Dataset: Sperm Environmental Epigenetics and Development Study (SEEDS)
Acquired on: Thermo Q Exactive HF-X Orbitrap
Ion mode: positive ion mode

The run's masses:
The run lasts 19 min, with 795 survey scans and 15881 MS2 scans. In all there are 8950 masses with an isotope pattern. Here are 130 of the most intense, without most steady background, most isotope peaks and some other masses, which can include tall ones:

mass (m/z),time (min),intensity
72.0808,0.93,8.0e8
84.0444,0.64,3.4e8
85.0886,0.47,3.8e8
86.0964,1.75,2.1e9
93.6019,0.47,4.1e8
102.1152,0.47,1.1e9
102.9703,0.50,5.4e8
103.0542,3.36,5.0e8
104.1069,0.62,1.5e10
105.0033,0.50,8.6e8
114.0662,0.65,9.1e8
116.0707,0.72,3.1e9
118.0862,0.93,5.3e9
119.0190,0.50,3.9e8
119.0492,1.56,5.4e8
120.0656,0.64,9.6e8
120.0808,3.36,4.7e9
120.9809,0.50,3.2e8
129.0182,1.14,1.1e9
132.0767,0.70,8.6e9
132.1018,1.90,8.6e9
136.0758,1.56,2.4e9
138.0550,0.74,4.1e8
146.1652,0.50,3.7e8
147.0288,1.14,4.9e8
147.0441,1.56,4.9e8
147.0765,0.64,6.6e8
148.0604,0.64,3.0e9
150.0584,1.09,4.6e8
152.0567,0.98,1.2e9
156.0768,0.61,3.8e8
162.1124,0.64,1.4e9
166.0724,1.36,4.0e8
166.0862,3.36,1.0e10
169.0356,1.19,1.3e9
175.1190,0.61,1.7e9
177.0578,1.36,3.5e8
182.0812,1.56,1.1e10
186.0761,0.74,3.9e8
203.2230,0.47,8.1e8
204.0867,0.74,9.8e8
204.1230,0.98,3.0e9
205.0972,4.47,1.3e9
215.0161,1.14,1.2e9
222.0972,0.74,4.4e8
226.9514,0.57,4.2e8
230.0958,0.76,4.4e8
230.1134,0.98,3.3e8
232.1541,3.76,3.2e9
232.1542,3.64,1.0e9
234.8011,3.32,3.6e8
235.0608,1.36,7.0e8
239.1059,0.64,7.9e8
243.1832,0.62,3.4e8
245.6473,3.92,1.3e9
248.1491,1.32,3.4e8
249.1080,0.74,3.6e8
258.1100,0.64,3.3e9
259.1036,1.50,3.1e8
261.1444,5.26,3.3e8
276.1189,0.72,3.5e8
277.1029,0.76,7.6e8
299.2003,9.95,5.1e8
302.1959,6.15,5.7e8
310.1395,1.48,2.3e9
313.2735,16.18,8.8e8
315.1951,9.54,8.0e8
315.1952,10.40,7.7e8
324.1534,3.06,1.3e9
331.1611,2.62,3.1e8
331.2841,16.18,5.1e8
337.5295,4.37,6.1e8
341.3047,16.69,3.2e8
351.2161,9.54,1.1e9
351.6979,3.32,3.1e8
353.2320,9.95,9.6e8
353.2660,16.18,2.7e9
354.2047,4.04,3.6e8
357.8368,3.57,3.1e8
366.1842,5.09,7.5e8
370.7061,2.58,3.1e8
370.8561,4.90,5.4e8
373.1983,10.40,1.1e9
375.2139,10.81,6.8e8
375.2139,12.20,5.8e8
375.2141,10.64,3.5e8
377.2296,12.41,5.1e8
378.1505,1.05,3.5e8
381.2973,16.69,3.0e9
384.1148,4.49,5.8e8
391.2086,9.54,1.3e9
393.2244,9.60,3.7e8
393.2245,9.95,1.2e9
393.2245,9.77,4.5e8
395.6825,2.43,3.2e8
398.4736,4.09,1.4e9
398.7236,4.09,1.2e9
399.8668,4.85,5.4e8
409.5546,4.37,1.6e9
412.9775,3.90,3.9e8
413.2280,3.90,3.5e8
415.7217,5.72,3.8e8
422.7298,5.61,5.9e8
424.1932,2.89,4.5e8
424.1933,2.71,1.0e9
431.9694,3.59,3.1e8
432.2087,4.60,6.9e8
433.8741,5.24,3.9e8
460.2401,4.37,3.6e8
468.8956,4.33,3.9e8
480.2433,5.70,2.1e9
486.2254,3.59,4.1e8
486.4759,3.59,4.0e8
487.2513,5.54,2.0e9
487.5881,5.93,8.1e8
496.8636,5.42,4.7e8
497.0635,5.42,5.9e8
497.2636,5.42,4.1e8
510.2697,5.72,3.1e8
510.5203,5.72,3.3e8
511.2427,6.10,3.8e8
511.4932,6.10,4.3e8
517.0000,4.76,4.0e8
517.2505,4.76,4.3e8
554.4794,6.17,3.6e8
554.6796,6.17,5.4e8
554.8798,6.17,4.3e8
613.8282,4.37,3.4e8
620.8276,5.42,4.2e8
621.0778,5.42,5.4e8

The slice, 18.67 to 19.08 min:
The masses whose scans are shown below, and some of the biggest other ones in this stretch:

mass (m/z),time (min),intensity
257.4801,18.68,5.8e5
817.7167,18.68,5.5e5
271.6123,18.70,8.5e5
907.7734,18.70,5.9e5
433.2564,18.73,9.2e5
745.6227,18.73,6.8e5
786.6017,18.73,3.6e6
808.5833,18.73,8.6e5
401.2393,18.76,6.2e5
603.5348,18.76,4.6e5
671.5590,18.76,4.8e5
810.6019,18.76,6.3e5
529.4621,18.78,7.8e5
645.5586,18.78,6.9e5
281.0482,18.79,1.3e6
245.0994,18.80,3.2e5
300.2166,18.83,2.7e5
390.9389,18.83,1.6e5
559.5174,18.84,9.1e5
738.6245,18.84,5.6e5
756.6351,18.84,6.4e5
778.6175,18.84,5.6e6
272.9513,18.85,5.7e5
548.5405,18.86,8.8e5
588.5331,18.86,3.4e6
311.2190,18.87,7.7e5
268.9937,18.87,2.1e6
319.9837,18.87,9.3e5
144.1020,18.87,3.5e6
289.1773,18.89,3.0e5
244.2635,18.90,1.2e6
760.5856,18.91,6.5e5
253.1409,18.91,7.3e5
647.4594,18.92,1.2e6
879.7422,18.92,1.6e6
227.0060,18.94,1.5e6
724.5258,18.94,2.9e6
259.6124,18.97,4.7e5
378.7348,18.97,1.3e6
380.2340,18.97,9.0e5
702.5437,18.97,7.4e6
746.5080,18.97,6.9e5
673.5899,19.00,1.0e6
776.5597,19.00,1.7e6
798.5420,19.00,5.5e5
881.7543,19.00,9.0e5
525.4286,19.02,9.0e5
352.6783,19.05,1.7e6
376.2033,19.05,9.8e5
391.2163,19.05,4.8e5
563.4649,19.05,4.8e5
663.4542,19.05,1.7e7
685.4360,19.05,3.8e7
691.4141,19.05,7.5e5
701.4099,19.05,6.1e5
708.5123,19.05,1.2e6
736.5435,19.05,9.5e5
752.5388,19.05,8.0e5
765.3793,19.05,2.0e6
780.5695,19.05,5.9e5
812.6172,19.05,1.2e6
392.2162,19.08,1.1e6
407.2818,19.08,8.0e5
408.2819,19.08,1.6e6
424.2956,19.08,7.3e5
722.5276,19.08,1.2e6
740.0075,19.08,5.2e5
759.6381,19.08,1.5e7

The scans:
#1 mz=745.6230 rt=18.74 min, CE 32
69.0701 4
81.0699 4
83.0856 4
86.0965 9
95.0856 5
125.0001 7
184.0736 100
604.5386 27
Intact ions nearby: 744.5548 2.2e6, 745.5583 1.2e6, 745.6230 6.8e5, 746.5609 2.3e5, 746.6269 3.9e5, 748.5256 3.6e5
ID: Probably SM 37:1;O2, C42H85N2O6P, as [M+H]+. The spectrum may be mixed.
Peaks:
69.0701: C5H9+
86.0965: C5H12N+
95.0856: C7H11+
125.0001: C2H6O4P+
184.0736: C5H15NO4P+

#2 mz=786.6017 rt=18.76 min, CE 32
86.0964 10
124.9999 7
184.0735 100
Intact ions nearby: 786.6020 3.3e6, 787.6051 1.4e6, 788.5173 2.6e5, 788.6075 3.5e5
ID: PC 36:2, C44H84NO8P, [M+H]+; phosphatidylcholine by its class-specific fragments.
Peaks:
86.0964: C5H12N+
124.9999: C2H6O4P+
184.0735: C5H15NO4P+

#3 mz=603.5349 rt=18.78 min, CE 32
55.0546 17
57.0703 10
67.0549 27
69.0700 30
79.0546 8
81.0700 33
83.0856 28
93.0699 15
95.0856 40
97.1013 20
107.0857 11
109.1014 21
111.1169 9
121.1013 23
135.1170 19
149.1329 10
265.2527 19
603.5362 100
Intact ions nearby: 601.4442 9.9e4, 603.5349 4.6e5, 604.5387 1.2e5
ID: Ion C39H71O4+, likely [M+H-H2O]+ of C39H72O5; structure open. Class: Glycerolipids.
Peaks:
55.0546: C4H7+
57.0703: C4H9+
67.0549: C5H7+
69.0700: C5H9+
79.0546: C6H7+
81.0700: C6H9+
83.0856: C6H11+
93.0699: C7H9+
95.0856: C7H11+
97.1013: C7H13+
107.0857: C8H11+
109.1014: C8H13+
111.1169: C8H15+
121.1013: C9H13+
135.1170: C10H15+
149.1329: C11H17+
265.2527: C18H33O+
603.5362: C39H71O4+ (precursor)

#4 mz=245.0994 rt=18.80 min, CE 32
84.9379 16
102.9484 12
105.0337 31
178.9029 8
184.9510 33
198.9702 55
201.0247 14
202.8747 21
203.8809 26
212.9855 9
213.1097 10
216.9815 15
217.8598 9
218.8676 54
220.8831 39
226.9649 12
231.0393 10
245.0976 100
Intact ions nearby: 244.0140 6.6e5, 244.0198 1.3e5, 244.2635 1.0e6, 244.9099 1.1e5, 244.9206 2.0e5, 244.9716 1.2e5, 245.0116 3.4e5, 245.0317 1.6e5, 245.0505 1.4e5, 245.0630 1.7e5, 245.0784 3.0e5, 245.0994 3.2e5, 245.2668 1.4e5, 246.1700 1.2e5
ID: No formula scored well. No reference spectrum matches. The spectrum may be mixed.

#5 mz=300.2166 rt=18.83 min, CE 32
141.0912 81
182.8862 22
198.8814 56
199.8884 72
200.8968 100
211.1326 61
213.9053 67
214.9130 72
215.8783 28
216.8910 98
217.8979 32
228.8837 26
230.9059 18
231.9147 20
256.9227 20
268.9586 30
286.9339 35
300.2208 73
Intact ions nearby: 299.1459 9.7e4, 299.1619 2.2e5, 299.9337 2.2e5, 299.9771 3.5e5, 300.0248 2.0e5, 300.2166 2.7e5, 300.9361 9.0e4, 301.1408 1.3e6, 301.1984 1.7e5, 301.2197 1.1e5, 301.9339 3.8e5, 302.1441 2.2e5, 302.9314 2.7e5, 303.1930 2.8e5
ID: Low-mass fragments fit 141.0912 C8H13O2+. No formula scored well. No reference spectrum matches. The spectrum may be mixed.

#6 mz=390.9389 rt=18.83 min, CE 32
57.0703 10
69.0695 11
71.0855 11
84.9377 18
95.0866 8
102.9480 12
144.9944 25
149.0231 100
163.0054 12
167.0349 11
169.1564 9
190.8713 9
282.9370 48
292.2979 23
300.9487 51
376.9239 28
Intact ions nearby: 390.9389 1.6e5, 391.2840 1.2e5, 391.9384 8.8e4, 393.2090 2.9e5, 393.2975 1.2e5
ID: Low-mass fragments fit 71.0855 C5H11+, 69.0695 C5H9+, 57.0703 C4H9+. No formula scored well. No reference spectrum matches.

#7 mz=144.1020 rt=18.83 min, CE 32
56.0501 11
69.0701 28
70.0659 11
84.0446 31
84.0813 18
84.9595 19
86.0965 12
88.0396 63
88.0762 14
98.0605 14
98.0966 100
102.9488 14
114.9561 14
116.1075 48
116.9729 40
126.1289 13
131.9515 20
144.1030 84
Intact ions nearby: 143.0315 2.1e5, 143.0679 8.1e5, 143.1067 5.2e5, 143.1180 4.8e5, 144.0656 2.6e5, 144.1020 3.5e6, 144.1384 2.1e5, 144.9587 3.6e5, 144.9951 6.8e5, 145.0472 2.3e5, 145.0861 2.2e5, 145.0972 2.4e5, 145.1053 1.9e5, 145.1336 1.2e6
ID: The ion is C7H14NO2+.
Peaks:
56.0501: C3H6N+ (C4H8O2 lost)
69.0701: C5H9+ (C2H5NO2 lost)
70.0659: C4H8N+ (C3H6O2 lost)
84.0446: C4H6NO+ (C3H8O lost)
84.0813: C5H10N+ (C2H4O2 lost)
86.0965: C5H12N+ (C2H2O2 lost)
88.0396: C3H6NO2+ (C4H8 lost)
88.0762: C4H10NO+ (C3H4O lost)
98.0605: C5H8NO+ (C2H6O lost)
98.0966: C6H12N+ (CH2O2 lost)
116.1075: C6H14NO+ (CO lost)
144.1030: C7H14NO2+ (precursor)

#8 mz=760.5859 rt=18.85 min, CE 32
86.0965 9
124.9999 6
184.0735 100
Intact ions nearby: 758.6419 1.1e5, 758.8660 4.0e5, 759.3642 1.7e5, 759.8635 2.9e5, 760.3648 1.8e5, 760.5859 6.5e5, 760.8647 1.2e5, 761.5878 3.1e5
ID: Ion C42H83NO8P+, likely [M+H]+ of C42H82NO8P; structure open. Class: Glycerophospholipids.
Peaks:
86.0965: C5H12N+
124.9999: C2H6O4P+
184.0735: C5H15NO4P+

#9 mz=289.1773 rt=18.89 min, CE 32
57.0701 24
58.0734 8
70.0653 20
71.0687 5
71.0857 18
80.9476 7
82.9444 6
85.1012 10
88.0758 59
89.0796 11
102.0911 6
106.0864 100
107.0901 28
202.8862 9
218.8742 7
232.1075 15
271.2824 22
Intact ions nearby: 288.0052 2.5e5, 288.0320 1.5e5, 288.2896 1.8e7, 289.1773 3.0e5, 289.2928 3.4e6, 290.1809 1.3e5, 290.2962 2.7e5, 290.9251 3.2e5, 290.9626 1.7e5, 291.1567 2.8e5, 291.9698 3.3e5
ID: Low-mass fragments fit 106.0864 C4H12NO2+, 102.0911 C5H12NO+, 88.0758 C4H10NO+, 85.1012 C6H13+, 71.0857 C5H11+, 70.0653 C4H8N+, 57.0701 C4H9+. No formula scored well. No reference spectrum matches. The spectrum may be mixed.

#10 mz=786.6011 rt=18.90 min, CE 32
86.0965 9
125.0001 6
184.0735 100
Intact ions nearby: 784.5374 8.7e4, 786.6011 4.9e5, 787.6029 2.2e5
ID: The ion is C44H85NO8P+. Class: Glycerophospholipids.
Peaks:
86.0965: C5H12N+
125.0001: C2H6O4P+
184.0735: C5H15NO4P+

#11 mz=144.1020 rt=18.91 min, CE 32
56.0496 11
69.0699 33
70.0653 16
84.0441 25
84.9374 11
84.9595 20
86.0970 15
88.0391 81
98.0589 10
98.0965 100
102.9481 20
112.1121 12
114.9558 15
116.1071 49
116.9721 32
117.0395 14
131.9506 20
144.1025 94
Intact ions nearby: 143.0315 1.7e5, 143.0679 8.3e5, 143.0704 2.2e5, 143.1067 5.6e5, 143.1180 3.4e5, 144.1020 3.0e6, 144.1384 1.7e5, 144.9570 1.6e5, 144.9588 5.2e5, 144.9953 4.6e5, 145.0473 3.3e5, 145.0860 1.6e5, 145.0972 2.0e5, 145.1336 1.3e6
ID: The ion is C7H14NO2+. Class: Carboxylic acids and derivatives.
Peaks:
56.0496: C3H6N+ (C4H8O2 lost)
69.0699: C5H9+ (C2H5NO2 lost)
70.0653: C4H8N+ (C3H6O2 lost)
84.0441: C4H6NO+ (C3H8O lost)
86.0970: C5H12N+ (C2H2O2 lost)
88.0391: C3H6NO2+ (C4H8 lost)
98.0965: C6H12N+ (CH2O2 lost)
116.1071: C6H14NO+ (CO lost)
144.1025: C7H14NO2+ (precursor)

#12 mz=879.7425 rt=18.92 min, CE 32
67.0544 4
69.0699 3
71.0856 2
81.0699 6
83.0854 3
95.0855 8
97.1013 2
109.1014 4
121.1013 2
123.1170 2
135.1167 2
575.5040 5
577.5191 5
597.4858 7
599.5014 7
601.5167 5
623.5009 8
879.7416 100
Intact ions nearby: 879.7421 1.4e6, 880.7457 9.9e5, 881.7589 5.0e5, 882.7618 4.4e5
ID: Ion C55H100NaO6+, likely [M+Na]+ of C55H100O6; structure open. Class: Glycerolipids.
Peaks:
67.0544: C5H7+
69.0699: C5H9+
71.0856: C5H11+
81.0699: C6H9+
83.0854: C6H11+
95.0855: C7H11+
97.1013: C7H13+
109.1014: C8H13+
121.1013: C9H13+
123.1170: C9H15+
135.1167: C10H15+
575.5040: C37H67O4+
597.4858: C37H66NaO4+
599.5014: C37H68NaO4+
601.5167: C37H70NaO4+
623.5009: C39H68NaO4+
879.7416: C55H100NaO6+ (precursor)

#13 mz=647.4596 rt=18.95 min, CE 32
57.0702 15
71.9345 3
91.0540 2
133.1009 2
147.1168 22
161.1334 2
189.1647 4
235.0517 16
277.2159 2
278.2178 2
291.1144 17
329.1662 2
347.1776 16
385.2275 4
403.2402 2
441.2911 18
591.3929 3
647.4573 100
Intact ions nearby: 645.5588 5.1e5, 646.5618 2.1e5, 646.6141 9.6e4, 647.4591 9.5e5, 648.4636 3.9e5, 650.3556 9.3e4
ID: [M+H]+ of C42H63O3P; best candidate, uncertain: Irgafos 168, CC(C)(C)c1ccc(OP(Oc2ccc(C(C)(C)C)cc2C(C)(C)C)Oc2ccc(C(C)(C)C)cc2C(C)(C)C)c(C(C)(C)C)c1.
Peaks:
57.0702: C4H9+
91.0540: C7H7+
133.1009: C10H13+
147.1168: C11H15+
161.1334: C12H17+
189.1647: C14H21+
235.0517: C12H12O3P+
291.1144: C16H20O3P+
347.1776: C20H28O3P+
403.2402: C24H36O3P+
647.4573: C42H64O3P+ (precursor)
Possible structures for C42H63O3P [M+H]+ (probability):
50% Irgafos 168, CC(C)(C)c1ccc(OP(Oc2ccc(C(C)(C)C)cc2C(C)(C)C)Oc2ccc(C(C)(C)C)cc2C(C)(C)C)c(C(C)(C)C)c1
7% tris(3,5-ditert-butylphenyl) phosphite, CC(C)(C)c1cc(OP(Oc2cc(C(C)(C)C)cc(C(C)(C)C)c2)Oc2cc(C(C)(C)C)cc(C(C)(C)C)c2)cc(C(C)(C)C)c1
43% other

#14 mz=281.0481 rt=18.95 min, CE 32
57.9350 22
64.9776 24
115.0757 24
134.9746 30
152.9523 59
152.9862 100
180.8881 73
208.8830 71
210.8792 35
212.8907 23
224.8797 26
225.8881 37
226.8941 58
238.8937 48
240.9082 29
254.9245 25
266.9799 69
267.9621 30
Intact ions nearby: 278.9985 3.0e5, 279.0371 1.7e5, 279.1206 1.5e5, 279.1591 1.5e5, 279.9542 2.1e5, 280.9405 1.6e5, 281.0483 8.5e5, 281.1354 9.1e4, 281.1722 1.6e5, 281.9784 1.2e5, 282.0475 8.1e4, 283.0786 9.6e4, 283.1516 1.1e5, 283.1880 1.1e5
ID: Likely inorganic or metal-containing ion.

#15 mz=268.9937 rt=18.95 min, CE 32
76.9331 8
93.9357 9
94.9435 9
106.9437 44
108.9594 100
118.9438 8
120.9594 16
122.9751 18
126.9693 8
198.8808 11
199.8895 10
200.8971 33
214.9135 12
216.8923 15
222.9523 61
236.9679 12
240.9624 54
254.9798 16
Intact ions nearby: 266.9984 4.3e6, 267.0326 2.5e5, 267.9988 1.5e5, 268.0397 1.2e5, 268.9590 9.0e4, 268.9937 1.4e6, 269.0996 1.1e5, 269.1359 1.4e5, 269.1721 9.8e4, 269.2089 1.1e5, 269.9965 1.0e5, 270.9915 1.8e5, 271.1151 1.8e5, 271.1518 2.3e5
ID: Likely inorganic or metal-containing ion.

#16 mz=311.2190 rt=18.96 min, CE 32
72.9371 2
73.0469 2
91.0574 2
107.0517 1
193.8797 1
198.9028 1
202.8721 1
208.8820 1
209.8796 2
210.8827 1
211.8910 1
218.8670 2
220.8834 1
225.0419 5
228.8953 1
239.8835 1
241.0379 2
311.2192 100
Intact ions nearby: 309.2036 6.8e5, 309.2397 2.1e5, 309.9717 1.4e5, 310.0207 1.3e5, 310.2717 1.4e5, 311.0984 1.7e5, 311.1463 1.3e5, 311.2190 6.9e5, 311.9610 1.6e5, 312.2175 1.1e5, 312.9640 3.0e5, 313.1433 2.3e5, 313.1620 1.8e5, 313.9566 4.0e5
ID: Likely magnesium adduct ion: MgC18H32ONa+. This scan alone may not settle the call.

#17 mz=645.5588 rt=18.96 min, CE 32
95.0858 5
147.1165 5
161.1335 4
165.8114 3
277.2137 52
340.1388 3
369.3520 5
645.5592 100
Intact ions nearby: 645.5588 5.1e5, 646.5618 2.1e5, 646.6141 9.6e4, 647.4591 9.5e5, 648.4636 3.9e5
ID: Ion C43H74NaO2+, likely [M+Na]+ of C43H74O2; structure open.
Peaks:
95.0858: C7H11+
147.1165: C11H15+
161.1335: C12H17+
277.2137: C16H30NaO2+
369.3520: C27H45+
645.5592: C43H74NaO2+ (precursor)

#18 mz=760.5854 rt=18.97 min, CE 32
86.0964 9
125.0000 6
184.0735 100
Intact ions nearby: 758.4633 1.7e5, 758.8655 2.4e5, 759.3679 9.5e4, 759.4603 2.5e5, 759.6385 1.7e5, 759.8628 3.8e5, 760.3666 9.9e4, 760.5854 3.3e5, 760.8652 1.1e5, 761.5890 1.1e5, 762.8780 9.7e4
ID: Ion C42H83NO8P+, likely [M+H]+ of C42H82NO8P; structure open. Class: Glycerophospholipids.
Peaks:
86.0964: C5H12N+
125.0000: C2H6O4P+
184.0735: C5H15NO4P+

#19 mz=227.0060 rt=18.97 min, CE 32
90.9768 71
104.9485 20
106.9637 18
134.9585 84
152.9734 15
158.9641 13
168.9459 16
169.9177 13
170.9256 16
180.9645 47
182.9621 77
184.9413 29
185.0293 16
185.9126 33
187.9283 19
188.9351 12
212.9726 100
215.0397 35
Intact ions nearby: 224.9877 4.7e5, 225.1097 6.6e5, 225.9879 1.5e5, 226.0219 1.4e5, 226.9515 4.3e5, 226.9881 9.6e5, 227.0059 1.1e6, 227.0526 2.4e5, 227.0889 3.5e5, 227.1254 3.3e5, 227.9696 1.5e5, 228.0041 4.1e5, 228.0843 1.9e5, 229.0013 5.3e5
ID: Likely inorganic or metal-containing ion. The spectrum may be mixed.

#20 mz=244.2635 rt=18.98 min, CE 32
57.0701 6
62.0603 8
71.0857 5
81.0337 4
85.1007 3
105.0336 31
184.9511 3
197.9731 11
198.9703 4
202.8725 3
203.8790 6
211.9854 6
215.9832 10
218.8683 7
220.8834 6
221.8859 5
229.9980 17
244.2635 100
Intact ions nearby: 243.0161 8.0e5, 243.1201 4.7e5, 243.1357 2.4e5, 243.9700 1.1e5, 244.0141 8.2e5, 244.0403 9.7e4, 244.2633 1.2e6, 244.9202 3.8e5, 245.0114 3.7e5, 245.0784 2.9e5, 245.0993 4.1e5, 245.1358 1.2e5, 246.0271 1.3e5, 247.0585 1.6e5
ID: Ion C15H34NO+, likely [M+H]+ of C15H33NO; structure open. The spectrum may be mixed.

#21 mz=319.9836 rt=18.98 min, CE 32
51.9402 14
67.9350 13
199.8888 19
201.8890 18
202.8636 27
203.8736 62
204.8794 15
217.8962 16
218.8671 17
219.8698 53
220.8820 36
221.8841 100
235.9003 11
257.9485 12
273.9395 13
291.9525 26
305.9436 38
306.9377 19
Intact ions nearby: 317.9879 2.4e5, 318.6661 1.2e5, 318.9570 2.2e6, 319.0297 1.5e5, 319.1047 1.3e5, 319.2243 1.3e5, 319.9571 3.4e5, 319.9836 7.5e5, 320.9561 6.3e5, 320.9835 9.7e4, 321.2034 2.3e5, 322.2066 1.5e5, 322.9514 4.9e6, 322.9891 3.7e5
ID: Likely inorganic or metal-containing ion.

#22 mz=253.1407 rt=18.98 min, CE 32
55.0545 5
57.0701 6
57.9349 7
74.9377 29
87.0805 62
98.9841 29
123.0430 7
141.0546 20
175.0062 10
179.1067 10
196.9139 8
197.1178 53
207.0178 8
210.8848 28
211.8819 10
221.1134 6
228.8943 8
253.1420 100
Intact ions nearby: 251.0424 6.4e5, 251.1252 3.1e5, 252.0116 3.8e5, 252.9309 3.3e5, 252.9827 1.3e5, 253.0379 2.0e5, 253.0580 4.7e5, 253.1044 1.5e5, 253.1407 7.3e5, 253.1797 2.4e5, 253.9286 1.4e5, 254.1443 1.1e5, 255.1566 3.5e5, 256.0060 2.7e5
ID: Best ion formula, uncertain: C12H22NaO4+. The call may need more than this one scan. The spectrum may be mixed.
Peaks:
55.0545: C4H7+
57.0701: C4H9+
87.0805: C5H11O+
141.0546: C7H9O3+
179.1067: C11H15O2+
197.1178: C11H17O3+
253.1420: C12H22NaO4+ (precursor)

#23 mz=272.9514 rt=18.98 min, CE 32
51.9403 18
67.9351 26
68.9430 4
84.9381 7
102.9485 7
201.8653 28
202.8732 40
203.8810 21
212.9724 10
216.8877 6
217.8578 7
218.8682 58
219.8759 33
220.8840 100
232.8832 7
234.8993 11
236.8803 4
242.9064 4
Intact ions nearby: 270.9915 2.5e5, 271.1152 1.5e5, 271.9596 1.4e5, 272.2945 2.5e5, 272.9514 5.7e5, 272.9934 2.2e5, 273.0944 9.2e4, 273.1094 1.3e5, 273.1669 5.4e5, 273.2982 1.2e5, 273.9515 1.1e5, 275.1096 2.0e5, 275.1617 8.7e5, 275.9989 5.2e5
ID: Likely inorganic or metal-containing ion. The spectrum may be mixed.

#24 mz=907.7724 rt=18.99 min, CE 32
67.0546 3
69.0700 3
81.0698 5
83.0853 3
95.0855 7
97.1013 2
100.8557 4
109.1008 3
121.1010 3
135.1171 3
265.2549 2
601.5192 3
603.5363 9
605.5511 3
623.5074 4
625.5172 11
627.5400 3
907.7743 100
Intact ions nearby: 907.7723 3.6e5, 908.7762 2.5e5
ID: Ion C57H104NaO6+, likely [M+Na]+ of C57H104O6; structure open.
Peaks:
67.0546: C5H7+
69.0700: C5H9+
81.0698: C6H9+
83.0853: C6H11+
95.0855: C7H11+
97.1013: C7H13+
109.1008: C8H13+
121.1010: C9H13+
135.1171: C10H15+
603.5363: C39H71O4+
605.5511: C39H73O4+
907.7743: C57H104NaO6+ (precursor)

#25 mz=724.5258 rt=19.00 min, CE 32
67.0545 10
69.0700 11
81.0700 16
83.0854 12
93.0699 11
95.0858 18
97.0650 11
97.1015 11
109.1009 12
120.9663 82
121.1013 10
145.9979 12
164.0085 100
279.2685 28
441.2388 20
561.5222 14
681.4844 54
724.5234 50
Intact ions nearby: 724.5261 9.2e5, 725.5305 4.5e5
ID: Ion C39H76NNaO7P+, likely [M+Na]+ of C39H76NO7P; structure open.
Peaks:
67.0545: C5H7+
69.0700: C5H9+
81.0700: C6H9+
83.0854: C6H11+
93.0699: C7H9+
95.0858: C7H11+
97.0650: C6H9O+
97.1015: C7H13+
109.1009: C8H13+
121.1013: C9H13+
145.9979: C2H6NNaO3P+
164.0085: C2H8NNaO4P+
279.2685: C19H35O+
441.2388: C21H39NaO6P+
561.5222: C35H70NaO3+
681.4844: C37H71NaO7P+ (C2H5N lost)
724.5234: C39H76NNaO7P+ (precursor)

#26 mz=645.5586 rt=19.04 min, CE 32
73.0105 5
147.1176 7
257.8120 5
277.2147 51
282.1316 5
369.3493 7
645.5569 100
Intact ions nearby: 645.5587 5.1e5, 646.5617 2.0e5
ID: Ion C43H74NaO2+, likely [M+Na]+ of C43H74O2; structure open.
Peaks:
147.1176: C11H15+
277.2147: C16H30NaO2+
645.5569: C43H74NaO2+ (precursor)

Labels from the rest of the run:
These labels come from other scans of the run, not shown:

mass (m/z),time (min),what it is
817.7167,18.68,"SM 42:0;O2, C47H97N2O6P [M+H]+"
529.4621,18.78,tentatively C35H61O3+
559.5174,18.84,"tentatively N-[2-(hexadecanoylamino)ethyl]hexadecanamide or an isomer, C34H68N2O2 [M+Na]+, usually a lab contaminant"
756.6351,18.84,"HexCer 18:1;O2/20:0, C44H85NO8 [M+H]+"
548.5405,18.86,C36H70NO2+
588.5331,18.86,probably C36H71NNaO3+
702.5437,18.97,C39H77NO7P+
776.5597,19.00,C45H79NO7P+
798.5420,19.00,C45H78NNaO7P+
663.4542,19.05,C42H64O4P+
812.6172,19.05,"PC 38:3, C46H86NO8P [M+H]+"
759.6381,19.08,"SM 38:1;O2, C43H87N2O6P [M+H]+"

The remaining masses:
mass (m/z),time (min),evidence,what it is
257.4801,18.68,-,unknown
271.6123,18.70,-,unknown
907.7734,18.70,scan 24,probably C57H104O6 [M+Na]+
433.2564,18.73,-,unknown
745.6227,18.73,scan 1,"likely SM 37:1;O2, C42H85N2O6P [M+H]+ (the spectrum may be mixed)"
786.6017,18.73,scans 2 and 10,"PC 36:2, C44H84NO8P [M+H]+"
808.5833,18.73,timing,probably [M+Na]+ of the molecule that gives 786.6017 (PC 36:2)
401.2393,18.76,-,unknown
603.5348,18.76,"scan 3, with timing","C39H71O4+, probably an in-source fragment of the molecule that gives 907.7734 (C57H104O6)"
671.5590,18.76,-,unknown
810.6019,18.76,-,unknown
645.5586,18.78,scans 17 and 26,probably C43H74O2 [M+Na]+
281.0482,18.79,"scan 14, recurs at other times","probably an inorganic or metal-containing ion (perhaps background, or a peak's tail)"
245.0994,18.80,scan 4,unknown
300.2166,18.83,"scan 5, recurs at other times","unknown (perhaps background, or a peak's tail)"
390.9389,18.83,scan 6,unknown
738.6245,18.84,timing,probably [M+H-H2O]+ of the molecule that gives 756.6351 (HexCer 18:1;O2/20:0)
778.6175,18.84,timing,probably [M+Na]+ of the molecule that gives 756.6351 (HexCer 18:1;O2/20:0)
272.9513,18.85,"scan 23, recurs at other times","probably an inorganic or metal-containing ion (perhaps background, or a peak's tail)"
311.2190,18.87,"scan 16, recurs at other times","probably a magnesium adduct ion (perhaps background, or a peak's tail)"
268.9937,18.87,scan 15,probably an inorganic or metal-containing ion
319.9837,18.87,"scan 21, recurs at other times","probably an inorganic or metal-containing ion (perhaps background, or a peak's tail)"
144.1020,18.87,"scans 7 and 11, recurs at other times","C7H14NO2+ (perhaps background, or a peak's tail)"
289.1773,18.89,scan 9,unknown
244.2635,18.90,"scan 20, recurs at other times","probably C15H33NO [M+H]+ (the spectrum may be mixed) (perhaps background, or a peak's tail)"
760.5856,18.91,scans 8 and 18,probably C42H82NO8P [M+H]+
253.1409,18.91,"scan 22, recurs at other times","tentatively C12H22NaO4+ (the spectrum may be mixed) (perhaps background, or a peak's tail)"
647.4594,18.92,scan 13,"tentatively Irgafos 168, C42H63O3P [M+H]+, usually a lab contaminant"
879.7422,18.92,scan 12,probably C55H100O6 [M+Na]+
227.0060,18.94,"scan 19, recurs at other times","probably an inorganic or metal-containing ion (perhaps background, or a peak's tail)"
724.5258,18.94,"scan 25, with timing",probably [M+Na]+ of the molecule that gives 702.5437 (C39H76NO7P)
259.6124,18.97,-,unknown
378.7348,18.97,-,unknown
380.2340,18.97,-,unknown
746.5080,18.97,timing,probably [M+2Na-H]+ of the molecule that gives 702.5437 (C39H76NO7P)
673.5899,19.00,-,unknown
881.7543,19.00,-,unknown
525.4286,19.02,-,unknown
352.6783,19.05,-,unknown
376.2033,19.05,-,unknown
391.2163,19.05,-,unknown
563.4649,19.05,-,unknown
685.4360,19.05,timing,probably [M+Na]+ of the molecule that gives 663.4542 (C42H63O4P)
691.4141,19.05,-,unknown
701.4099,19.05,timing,probably [M+K]+ of the molecule that gives 663.4542 (C42H63O4P)
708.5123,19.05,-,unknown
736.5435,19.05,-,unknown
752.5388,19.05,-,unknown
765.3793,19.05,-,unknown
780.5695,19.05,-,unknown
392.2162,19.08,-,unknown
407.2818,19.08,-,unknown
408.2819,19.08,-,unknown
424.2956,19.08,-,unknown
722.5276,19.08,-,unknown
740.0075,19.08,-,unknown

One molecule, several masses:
- At 18.70 min, 2 masses probably come from one molecule, C57H104O6: 907.7734 [M+Na]+ and 603.5348 fragment.
- At 18.73 min, 2 masses probably come from one molecule, PC 36:2 (C44H84NO8P): 786.6017 [M+H]+ and 808.5833 [M+Na]+.
- At 18.84 min, 3 masses probably come from one molecule, HexCer 18:1;O2/20:0 (C44H85NO8): 756.6351 [M+H]+, 778.6175 [M+Na]+ and 738.6245 [M+H-H2O]+.
- At 18.97 min, 3 masses probably come from one molecule, C39H76NO7P: 702.5437 [M+H]+, 724.5258 [M+Na]+ and 746.5080 [M+2Na-H]+.
- At 19.05 min, 3 masses probably come from one molecule, C42H63O4P: 663.4542 [M+H]+, 685.4360 [M+Na]+ and 701.4099 [M+K]+.